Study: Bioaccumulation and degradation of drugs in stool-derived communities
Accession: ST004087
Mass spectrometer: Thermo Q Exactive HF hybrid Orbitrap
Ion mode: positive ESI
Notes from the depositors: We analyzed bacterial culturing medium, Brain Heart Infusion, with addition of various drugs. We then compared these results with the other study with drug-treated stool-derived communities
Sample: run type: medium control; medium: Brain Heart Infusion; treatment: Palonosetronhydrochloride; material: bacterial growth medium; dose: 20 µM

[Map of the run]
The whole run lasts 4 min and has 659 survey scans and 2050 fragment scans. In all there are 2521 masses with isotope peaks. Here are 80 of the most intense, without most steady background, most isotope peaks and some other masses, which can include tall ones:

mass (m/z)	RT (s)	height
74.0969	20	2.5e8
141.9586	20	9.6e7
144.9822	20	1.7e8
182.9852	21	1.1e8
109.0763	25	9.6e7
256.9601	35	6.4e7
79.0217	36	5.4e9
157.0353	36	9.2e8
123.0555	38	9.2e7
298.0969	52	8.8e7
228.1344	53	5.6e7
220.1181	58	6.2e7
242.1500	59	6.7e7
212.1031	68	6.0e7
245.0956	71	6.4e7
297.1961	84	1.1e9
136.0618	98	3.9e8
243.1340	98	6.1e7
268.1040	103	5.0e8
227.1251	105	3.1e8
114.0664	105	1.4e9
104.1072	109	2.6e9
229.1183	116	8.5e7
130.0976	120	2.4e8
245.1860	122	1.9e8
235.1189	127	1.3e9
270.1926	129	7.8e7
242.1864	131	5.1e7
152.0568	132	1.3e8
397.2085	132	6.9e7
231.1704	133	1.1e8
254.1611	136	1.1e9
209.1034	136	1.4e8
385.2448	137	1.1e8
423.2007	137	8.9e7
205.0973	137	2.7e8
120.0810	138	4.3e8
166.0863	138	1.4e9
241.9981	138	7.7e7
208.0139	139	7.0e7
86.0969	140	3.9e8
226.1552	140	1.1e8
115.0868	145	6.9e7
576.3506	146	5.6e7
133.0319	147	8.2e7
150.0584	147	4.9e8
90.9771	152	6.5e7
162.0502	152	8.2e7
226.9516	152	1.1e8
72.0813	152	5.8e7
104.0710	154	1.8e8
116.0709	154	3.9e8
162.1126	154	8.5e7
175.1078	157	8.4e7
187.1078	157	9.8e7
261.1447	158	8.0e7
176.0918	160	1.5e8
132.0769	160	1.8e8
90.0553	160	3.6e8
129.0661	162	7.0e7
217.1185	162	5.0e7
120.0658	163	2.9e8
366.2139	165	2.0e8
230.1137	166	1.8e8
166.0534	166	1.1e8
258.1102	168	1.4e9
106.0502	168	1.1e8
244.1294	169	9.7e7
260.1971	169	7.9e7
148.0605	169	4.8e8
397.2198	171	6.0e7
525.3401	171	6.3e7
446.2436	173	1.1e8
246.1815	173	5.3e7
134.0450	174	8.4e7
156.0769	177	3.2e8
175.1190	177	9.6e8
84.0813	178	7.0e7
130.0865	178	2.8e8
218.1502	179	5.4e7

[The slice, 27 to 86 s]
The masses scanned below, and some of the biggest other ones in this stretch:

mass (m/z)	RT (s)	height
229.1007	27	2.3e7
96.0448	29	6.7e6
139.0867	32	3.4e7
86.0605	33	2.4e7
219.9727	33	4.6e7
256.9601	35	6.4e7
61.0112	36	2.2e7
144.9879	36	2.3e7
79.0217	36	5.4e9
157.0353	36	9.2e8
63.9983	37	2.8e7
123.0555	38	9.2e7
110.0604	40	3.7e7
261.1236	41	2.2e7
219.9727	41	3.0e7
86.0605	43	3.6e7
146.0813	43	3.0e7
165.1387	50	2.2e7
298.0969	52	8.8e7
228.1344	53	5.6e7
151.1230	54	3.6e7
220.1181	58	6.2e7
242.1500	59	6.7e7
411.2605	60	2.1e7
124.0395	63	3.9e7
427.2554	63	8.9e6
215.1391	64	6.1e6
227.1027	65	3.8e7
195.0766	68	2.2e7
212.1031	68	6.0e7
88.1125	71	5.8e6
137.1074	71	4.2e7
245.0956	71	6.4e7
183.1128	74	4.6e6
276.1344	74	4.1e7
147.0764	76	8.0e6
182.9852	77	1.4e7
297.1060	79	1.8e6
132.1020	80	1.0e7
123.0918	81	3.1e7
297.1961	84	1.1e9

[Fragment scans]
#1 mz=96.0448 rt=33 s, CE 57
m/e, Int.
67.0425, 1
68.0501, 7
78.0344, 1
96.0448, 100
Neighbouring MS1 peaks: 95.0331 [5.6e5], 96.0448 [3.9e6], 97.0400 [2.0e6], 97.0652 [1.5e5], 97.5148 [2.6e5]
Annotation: Composition C5H6NO+; not identified further. Possibly formed in the source.
Peaks: m/z 96.0448 precursor; m/z 78.0344 C5H4N+ loss of H2O; m/z 68.0501 C4H6N+ loss of CO

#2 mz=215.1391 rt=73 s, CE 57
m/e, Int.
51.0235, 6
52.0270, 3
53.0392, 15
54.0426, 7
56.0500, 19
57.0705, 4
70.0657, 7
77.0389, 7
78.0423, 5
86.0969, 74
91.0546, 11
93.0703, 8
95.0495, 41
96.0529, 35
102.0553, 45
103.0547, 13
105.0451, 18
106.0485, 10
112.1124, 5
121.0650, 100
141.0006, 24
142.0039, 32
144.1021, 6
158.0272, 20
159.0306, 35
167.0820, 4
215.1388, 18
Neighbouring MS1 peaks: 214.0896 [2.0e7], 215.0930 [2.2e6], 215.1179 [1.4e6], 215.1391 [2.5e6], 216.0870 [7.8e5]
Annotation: Best ion formula, uncertain: C10H19N2O3+. This scan alone may not settle the call. The spectrum may be mixed.
Peaks: m/z 215.1388 precursor; m/z 144.1021 C7H14NO2+ loss of C3H5NO; m/z 121.0650 C8H9O+; m/z 112.1124 C7H14N+; m/z 105.0451 C6H5N2+; m/z 103.0547 C8H7+; m/z 102.0553 C4H8NO2+; m/z 95.0495 C6H7O+; m/z 93.0703 C7H9+; m/z 91.0546 C7H7+; m/z 86.0969 C5H12N+; m/z 77.0389 C6H5+; m/z 70.0657 C4H8N+; m/z 57.0705 C4H9+; m/z 56.0500 C3H6N+; m/z 53.0392 C4H5+; m/z 51.0235 C4H3+

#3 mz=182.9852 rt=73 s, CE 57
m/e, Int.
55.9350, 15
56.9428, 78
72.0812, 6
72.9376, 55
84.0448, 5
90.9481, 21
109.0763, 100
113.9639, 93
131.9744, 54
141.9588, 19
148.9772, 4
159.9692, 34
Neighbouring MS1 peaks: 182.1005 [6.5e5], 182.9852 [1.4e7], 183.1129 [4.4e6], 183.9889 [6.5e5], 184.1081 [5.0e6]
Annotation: Likely inorganic or metal-containing ion.

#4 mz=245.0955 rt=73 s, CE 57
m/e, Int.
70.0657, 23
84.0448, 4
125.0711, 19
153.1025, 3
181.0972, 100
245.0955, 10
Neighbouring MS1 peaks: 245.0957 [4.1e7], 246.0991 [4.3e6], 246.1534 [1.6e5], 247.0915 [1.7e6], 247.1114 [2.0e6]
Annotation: [M+H]+ of C10H16N2O3S; a weak lead is Cyclo(L-Pro-OMet), C[S+]([O-])CCC1NC(=O)C2CCCN2C1=O or something close to it.
Peaks: m/z 245.0955 precursor; m/z 181.0972 C9H13N2O2+ loss of CH4OS; m/z 125.0711 C6H9N2O+; m/z 70.0657 C4H8N+

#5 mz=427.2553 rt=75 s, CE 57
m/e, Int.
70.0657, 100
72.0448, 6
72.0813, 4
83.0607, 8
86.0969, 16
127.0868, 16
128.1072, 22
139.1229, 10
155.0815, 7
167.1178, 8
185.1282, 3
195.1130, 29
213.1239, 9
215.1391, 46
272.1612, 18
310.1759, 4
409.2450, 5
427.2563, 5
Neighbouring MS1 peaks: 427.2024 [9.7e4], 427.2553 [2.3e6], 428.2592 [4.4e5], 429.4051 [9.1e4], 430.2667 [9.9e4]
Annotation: Ion C20H35N4O6+, likely [M+H]+ of C20H34N4O6; structure open. Likely class: Polypeptides.
Peaks: m/z 427.2563 precursor; m/z 409.2450 C20H33N4O5+ loss of H2O; m/z 272.1612 C12H22N3O4+; m/z 215.1391 C10H19N2O3+; m/z 213.1239 C10H17N2O3+; m/z 195.1130 C10H15N2O2+; m/z 167.1178 C9H15N2O+; m/z 155.0815 C7H11N2O2+; m/z 139.1229 C8H15N2+; m/z 128.1072 C7H14NO+; m/z 127.0868 C6H11N2O+; m/z 86.0969 C5H12N+; m/z 83.0607 C4H7N2+; m/z 72.0448 C3H6NO+; m/z 70.0657 C4H8N+
Candidates for C20H34N4O6 [M+H]+, with the chance of each: CC(=O)NC(CC(C)C)C(=O)NCC(=O)N1CCCC1C(=O)NC(C(=O)O)C(C)C (in silico), p=12%; not listed, p=88%

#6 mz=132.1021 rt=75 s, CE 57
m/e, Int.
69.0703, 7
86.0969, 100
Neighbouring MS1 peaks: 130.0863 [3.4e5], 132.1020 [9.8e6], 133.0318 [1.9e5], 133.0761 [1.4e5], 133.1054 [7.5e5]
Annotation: Ion C6H14NO2+, likely [M+H]+ of C6H13NO2; structure open. Likely class: Carboxylic acids and derivatives.
Peaks: m/z 86.0969 C5H12N+ loss of CH2O2; m/z 69.0703 C5H9+ loss of CH5NO2
Candidates for C6H13NO2 [M+H]+, with the chance of each: Leucine, CC(C)CC(N)C(=O)O, p=17%; Norleucine, CCCCC(N)C(=O)O, p=10%; Isoleucine, CCC(C)C(N)C(=O)O, p=3%; not listed, p=70%

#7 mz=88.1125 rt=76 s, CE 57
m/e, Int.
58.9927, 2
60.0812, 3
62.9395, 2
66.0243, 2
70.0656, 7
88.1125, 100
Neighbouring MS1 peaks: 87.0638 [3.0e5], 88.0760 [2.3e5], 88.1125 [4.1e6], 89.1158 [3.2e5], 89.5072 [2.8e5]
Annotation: Composition C5H14N+; not identified further. This scan alone may not settle the call.

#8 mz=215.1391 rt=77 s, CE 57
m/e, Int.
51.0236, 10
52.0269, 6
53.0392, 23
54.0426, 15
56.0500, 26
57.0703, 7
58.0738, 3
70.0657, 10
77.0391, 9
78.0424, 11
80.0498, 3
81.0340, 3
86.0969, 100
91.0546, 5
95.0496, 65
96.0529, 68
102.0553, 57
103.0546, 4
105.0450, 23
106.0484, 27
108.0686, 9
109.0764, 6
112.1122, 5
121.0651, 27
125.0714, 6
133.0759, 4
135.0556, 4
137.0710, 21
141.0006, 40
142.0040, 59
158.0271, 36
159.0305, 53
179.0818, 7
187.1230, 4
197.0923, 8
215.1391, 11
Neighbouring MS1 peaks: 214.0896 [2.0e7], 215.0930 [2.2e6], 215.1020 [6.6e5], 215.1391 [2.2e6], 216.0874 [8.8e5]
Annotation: Appears at about the same time as scan 5, whose fragments include this mass, so it may be a piece broken off in the ion source. From this scan alone: Ion C10H19N2O3+, likely [M+H]+ of C10H18N2O3; structure open. The spectrum may be mixed.
Peaks: m/z 215.1391 precursor; m/z 137.0710 C7H9N2O+; m/z 135.0556 C7H7N2O+; m/z 125.0714 C6H9N2O+ loss of C4H10O2; m/z 121.0651 C8H9O+; m/z 112.1122 C7H14N+; m/z 109.0764 C6H9N2+; m/z 105.0450 C6H5N2+; m/z 102.0553 C4H8NO2+; m/z 95.0496 C6H7O+; m/z 91.0546 C7H7+; m/z 86.0969 C5H12N+; m/z 77.0391 C6H5+; m/z 70.0657 C4H8N+; m/z 57.0703 C4H9+; m/z 56.0500 C3H6N+; m/z 53.0392 C4H5+; m/z 51.0236 C4H3+

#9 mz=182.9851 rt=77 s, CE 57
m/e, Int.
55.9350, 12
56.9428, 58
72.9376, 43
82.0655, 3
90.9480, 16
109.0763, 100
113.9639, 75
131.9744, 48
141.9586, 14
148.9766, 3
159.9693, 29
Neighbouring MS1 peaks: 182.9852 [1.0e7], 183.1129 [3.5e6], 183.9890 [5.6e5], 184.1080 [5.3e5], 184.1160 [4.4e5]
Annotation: Likely inorganic or metal-containing ion.

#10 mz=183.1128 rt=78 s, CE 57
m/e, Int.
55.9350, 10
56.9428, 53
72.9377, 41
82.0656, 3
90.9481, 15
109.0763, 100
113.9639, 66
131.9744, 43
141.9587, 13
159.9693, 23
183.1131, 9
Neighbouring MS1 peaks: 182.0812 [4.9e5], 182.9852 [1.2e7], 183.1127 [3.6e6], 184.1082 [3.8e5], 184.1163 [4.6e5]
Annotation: Composition C9H15N2O2+; not identified further. Possibly formed in the source. Much of the strong signal is not assigned to this ion. The spectrum may be mixed.

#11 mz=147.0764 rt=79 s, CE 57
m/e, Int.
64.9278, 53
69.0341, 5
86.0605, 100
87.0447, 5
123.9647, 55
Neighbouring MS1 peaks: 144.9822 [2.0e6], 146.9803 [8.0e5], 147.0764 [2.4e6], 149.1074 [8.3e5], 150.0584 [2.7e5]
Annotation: [M+H]+ of C5H10N2O3; best candidate, uncertain: 4-Ureido-butyric acid, NC(=O)NCCCC(=O)O. Much of the strong signal is not assigned to this ion.

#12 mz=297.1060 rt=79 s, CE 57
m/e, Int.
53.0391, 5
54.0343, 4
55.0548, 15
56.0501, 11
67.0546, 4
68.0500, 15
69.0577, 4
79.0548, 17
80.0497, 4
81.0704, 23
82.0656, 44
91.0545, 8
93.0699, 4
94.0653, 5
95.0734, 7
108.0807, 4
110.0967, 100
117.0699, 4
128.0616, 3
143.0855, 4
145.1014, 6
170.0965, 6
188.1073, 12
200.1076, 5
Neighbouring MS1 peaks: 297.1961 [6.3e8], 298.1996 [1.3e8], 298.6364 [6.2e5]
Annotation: Composition C11H18N2NaO6+; not identified further. This ion alone may not settle the call.
Peaks: m/z 145.1014 C11H13+; m/z 143.0855 C11H11+; m/z 110.0967 C7H12N+; m/z 94.0653 C6H8N+; m/z 93.0699 C7H9+; m/z 91.0545 C7H7+; m/z 82.0656 C5H8N+; m/z 81.0704 C6H9+; m/z 80.0497 C5H6N+; m/z 79.0548 C6H7+; m/z 68.0500 C4H6N+; m/z 56.0501 C3H6N+; m/z 55.0548 C4H7+; m/z 53.0391 C4H5+

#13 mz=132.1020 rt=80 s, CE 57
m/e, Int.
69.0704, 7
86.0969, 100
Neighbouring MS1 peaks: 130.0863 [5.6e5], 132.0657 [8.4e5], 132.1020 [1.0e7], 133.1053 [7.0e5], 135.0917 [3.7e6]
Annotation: [M+H]+ of C6H13NO2; a weak lead is Leucine, CC(C)CC(N)C(=O)O or something close to it. Likely class: Carboxylic acids and derivatives.
Peaks: m/z 86.0969 C5H12N+ loss of CH2O2; m/z 69.0704 C5H9+ loss of CH5NO2
Candidates for C6H13NO2 [M+H]+, with the chance of each: Leucine, CC(C)CC(N)C(=O)O, p=15%; Isoleucine, CCC(C)C(N)C(=O)O, p=10%; not listed, p=75%

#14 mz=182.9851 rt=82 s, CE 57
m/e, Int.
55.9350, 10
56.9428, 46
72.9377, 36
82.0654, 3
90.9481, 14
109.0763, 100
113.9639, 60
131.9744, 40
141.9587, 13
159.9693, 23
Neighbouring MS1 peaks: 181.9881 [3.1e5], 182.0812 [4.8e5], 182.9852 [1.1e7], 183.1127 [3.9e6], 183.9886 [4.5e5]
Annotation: Likely inorganic or metal-containing ion.

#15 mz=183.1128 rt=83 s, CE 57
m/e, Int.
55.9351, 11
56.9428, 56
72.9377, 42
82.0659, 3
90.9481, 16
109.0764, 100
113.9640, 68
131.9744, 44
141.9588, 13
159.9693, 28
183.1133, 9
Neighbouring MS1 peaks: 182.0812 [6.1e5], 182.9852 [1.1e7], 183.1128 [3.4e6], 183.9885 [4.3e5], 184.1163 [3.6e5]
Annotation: Likely inorganic or metal-containing ion. The spectrum may be mixed.

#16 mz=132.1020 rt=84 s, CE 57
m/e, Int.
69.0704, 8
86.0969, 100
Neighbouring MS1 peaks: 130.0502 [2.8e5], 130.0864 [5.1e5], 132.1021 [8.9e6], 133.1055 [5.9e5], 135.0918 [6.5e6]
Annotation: Ion C6H14NO2+, likely [M+H]+ of C6H13NO2; structure open. Likely class: Carboxylic acids and derivatives.
Peaks: m/z 86.0969 C5H12N+ loss of CH2O2; m/z 69.0704 C5H9+ loss of CH5NO2
Candidates for C6H13NO2 [M+H]+, with the chance of each: Leucine, CC(C)CC(N)C(=O)O, p=27%; Norleucine, CCCCC(N)C(=O)O, p=5%; not listed, p=68%

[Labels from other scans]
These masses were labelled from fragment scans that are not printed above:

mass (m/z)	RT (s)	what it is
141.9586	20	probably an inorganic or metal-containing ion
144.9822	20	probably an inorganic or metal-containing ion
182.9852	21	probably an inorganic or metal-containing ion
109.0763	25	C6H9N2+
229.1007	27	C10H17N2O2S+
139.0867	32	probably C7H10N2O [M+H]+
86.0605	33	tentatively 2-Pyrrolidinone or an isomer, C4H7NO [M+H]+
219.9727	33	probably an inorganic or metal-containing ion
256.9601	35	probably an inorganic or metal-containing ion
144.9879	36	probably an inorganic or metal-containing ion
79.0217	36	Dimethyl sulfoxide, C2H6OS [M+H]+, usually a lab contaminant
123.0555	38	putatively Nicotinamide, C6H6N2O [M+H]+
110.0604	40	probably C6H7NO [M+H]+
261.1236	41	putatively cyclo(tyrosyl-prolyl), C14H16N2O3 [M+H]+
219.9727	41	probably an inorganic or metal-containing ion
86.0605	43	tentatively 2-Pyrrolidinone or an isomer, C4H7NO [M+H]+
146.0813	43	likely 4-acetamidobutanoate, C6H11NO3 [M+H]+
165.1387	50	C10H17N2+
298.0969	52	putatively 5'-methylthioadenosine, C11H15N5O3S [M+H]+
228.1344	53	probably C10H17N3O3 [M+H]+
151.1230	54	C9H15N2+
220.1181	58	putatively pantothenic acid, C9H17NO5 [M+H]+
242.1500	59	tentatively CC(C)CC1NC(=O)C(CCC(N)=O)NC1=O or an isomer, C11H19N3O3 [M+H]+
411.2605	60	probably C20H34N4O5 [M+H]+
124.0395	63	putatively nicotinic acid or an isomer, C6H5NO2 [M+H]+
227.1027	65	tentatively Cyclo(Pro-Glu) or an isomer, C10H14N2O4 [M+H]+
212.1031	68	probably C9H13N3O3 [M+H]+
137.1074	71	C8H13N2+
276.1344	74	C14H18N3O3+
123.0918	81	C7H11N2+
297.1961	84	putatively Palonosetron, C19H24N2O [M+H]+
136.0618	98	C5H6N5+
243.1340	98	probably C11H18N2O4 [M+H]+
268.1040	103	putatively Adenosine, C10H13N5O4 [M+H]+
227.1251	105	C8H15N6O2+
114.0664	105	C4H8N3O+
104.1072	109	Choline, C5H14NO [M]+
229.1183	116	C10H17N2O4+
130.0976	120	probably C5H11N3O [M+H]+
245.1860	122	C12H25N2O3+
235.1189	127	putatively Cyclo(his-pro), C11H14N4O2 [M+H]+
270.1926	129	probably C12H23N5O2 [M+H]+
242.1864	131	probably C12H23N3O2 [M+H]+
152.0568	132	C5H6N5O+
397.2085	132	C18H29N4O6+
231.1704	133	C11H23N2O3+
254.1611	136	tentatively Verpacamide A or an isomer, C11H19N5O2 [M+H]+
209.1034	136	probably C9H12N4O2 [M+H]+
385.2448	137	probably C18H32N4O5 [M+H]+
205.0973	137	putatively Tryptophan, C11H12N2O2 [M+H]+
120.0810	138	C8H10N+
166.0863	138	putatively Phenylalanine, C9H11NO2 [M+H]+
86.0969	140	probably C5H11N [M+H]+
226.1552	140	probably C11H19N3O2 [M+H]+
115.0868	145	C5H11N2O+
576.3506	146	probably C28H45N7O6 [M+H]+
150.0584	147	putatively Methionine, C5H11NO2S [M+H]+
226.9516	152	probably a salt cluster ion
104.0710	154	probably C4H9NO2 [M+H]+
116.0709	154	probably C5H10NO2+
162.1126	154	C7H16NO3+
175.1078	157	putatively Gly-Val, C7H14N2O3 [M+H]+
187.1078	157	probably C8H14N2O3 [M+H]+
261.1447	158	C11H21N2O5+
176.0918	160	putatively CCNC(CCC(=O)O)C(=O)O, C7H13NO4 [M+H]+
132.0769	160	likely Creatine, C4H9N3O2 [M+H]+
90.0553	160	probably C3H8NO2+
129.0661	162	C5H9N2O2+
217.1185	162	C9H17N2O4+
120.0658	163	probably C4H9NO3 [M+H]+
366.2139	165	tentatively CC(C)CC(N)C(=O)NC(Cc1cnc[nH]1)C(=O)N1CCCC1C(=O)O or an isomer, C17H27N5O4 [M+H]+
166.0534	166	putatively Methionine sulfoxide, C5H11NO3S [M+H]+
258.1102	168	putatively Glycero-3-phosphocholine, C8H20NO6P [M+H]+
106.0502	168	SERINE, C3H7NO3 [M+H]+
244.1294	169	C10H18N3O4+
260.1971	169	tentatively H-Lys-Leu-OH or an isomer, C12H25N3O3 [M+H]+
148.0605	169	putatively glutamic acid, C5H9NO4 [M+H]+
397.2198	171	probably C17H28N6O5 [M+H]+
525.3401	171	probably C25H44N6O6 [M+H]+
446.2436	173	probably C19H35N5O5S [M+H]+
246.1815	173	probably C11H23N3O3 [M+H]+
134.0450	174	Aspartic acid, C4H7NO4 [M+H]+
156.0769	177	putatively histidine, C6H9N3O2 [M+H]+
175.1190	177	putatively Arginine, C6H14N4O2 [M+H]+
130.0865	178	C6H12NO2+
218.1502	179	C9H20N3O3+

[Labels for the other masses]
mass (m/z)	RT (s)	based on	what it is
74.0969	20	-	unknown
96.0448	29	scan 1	C5H6NO+
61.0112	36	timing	probably [M+H-H2O]+ of the molecule that gives 79.0217 (Dimethyl sulfoxide), usually a lab contaminant
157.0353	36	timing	probably [2M+H]+ of the molecule that gives 79.0217 (Dimethyl sulfoxide), usually a lab contaminant
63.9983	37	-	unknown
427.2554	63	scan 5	probably C20H34N4O6 [M+H]+
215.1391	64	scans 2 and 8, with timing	C10H19N2O3+, probably an in-source fragment of the molecule that gives 427.2554 (C20H34N4O6)
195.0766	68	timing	probably [M+H-NH3]+ of the molecule that gives 212.1031 (C9H13N3O3)
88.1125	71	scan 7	probably C5H14N+
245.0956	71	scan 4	tentatively Cyclo(L-Pro-OMet) or an isomer, C10H16N2O3S [M+H]+
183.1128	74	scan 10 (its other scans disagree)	probably C9H15N2O2+ (the spectrum may be mixed)
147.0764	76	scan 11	tentatively 4-Ureido-butyric acid, C5H10N2O3 [M+H]+ (the spectrum may be mixed)
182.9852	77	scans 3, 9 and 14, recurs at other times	probably an inorganic or metal-containing ion (perhaps background, or a peak's tail)
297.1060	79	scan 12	probably C11H18N2NaO6+
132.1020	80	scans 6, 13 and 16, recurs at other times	tentatively Leucine or an isomer, C6H13NO2 [M+H]+ (perhaps background, or a peak's tail)
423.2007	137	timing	probably [M+K]+ of the molecule that gives 385.2448 (C18H32N4O5)
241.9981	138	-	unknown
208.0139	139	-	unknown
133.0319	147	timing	probably [M+H-NH3]+ of the molecule that gives 150.0584 (putatively Methionine)
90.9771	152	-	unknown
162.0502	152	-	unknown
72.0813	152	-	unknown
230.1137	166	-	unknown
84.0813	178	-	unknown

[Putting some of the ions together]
- At 36 s, 3 masses probably come from one molecule, Dimethyl sulfoxide (C2H6OS), usually a lab contaminant: 79.0217 [M+H]+, 61.0112 [M+H-H2O]+ and 157.0353 [2M+H]+.
- At 63 s, 2 masses probably come from one molecule, C20H34N4O6: 427.2554 [M+H]+ and 215.1391 fragment.
- At 68 s, 2 masses probably come from one molecule, C9H13N3O3: 212.1031 [M+H]+ and 195.0766 [M+H-NH3]+.
- At 137 s, 2 masses probably come from one molecule, C18H32N4O5: 385.2448 [M+H]+ and 423.2007 [M+K]+.
- At 147 s, 2 masses probably come from one molecule, putatively Methionine (C5H11NO2S): 150.0584 [M+H]+ and 133.0319 [M+H-NH3]+.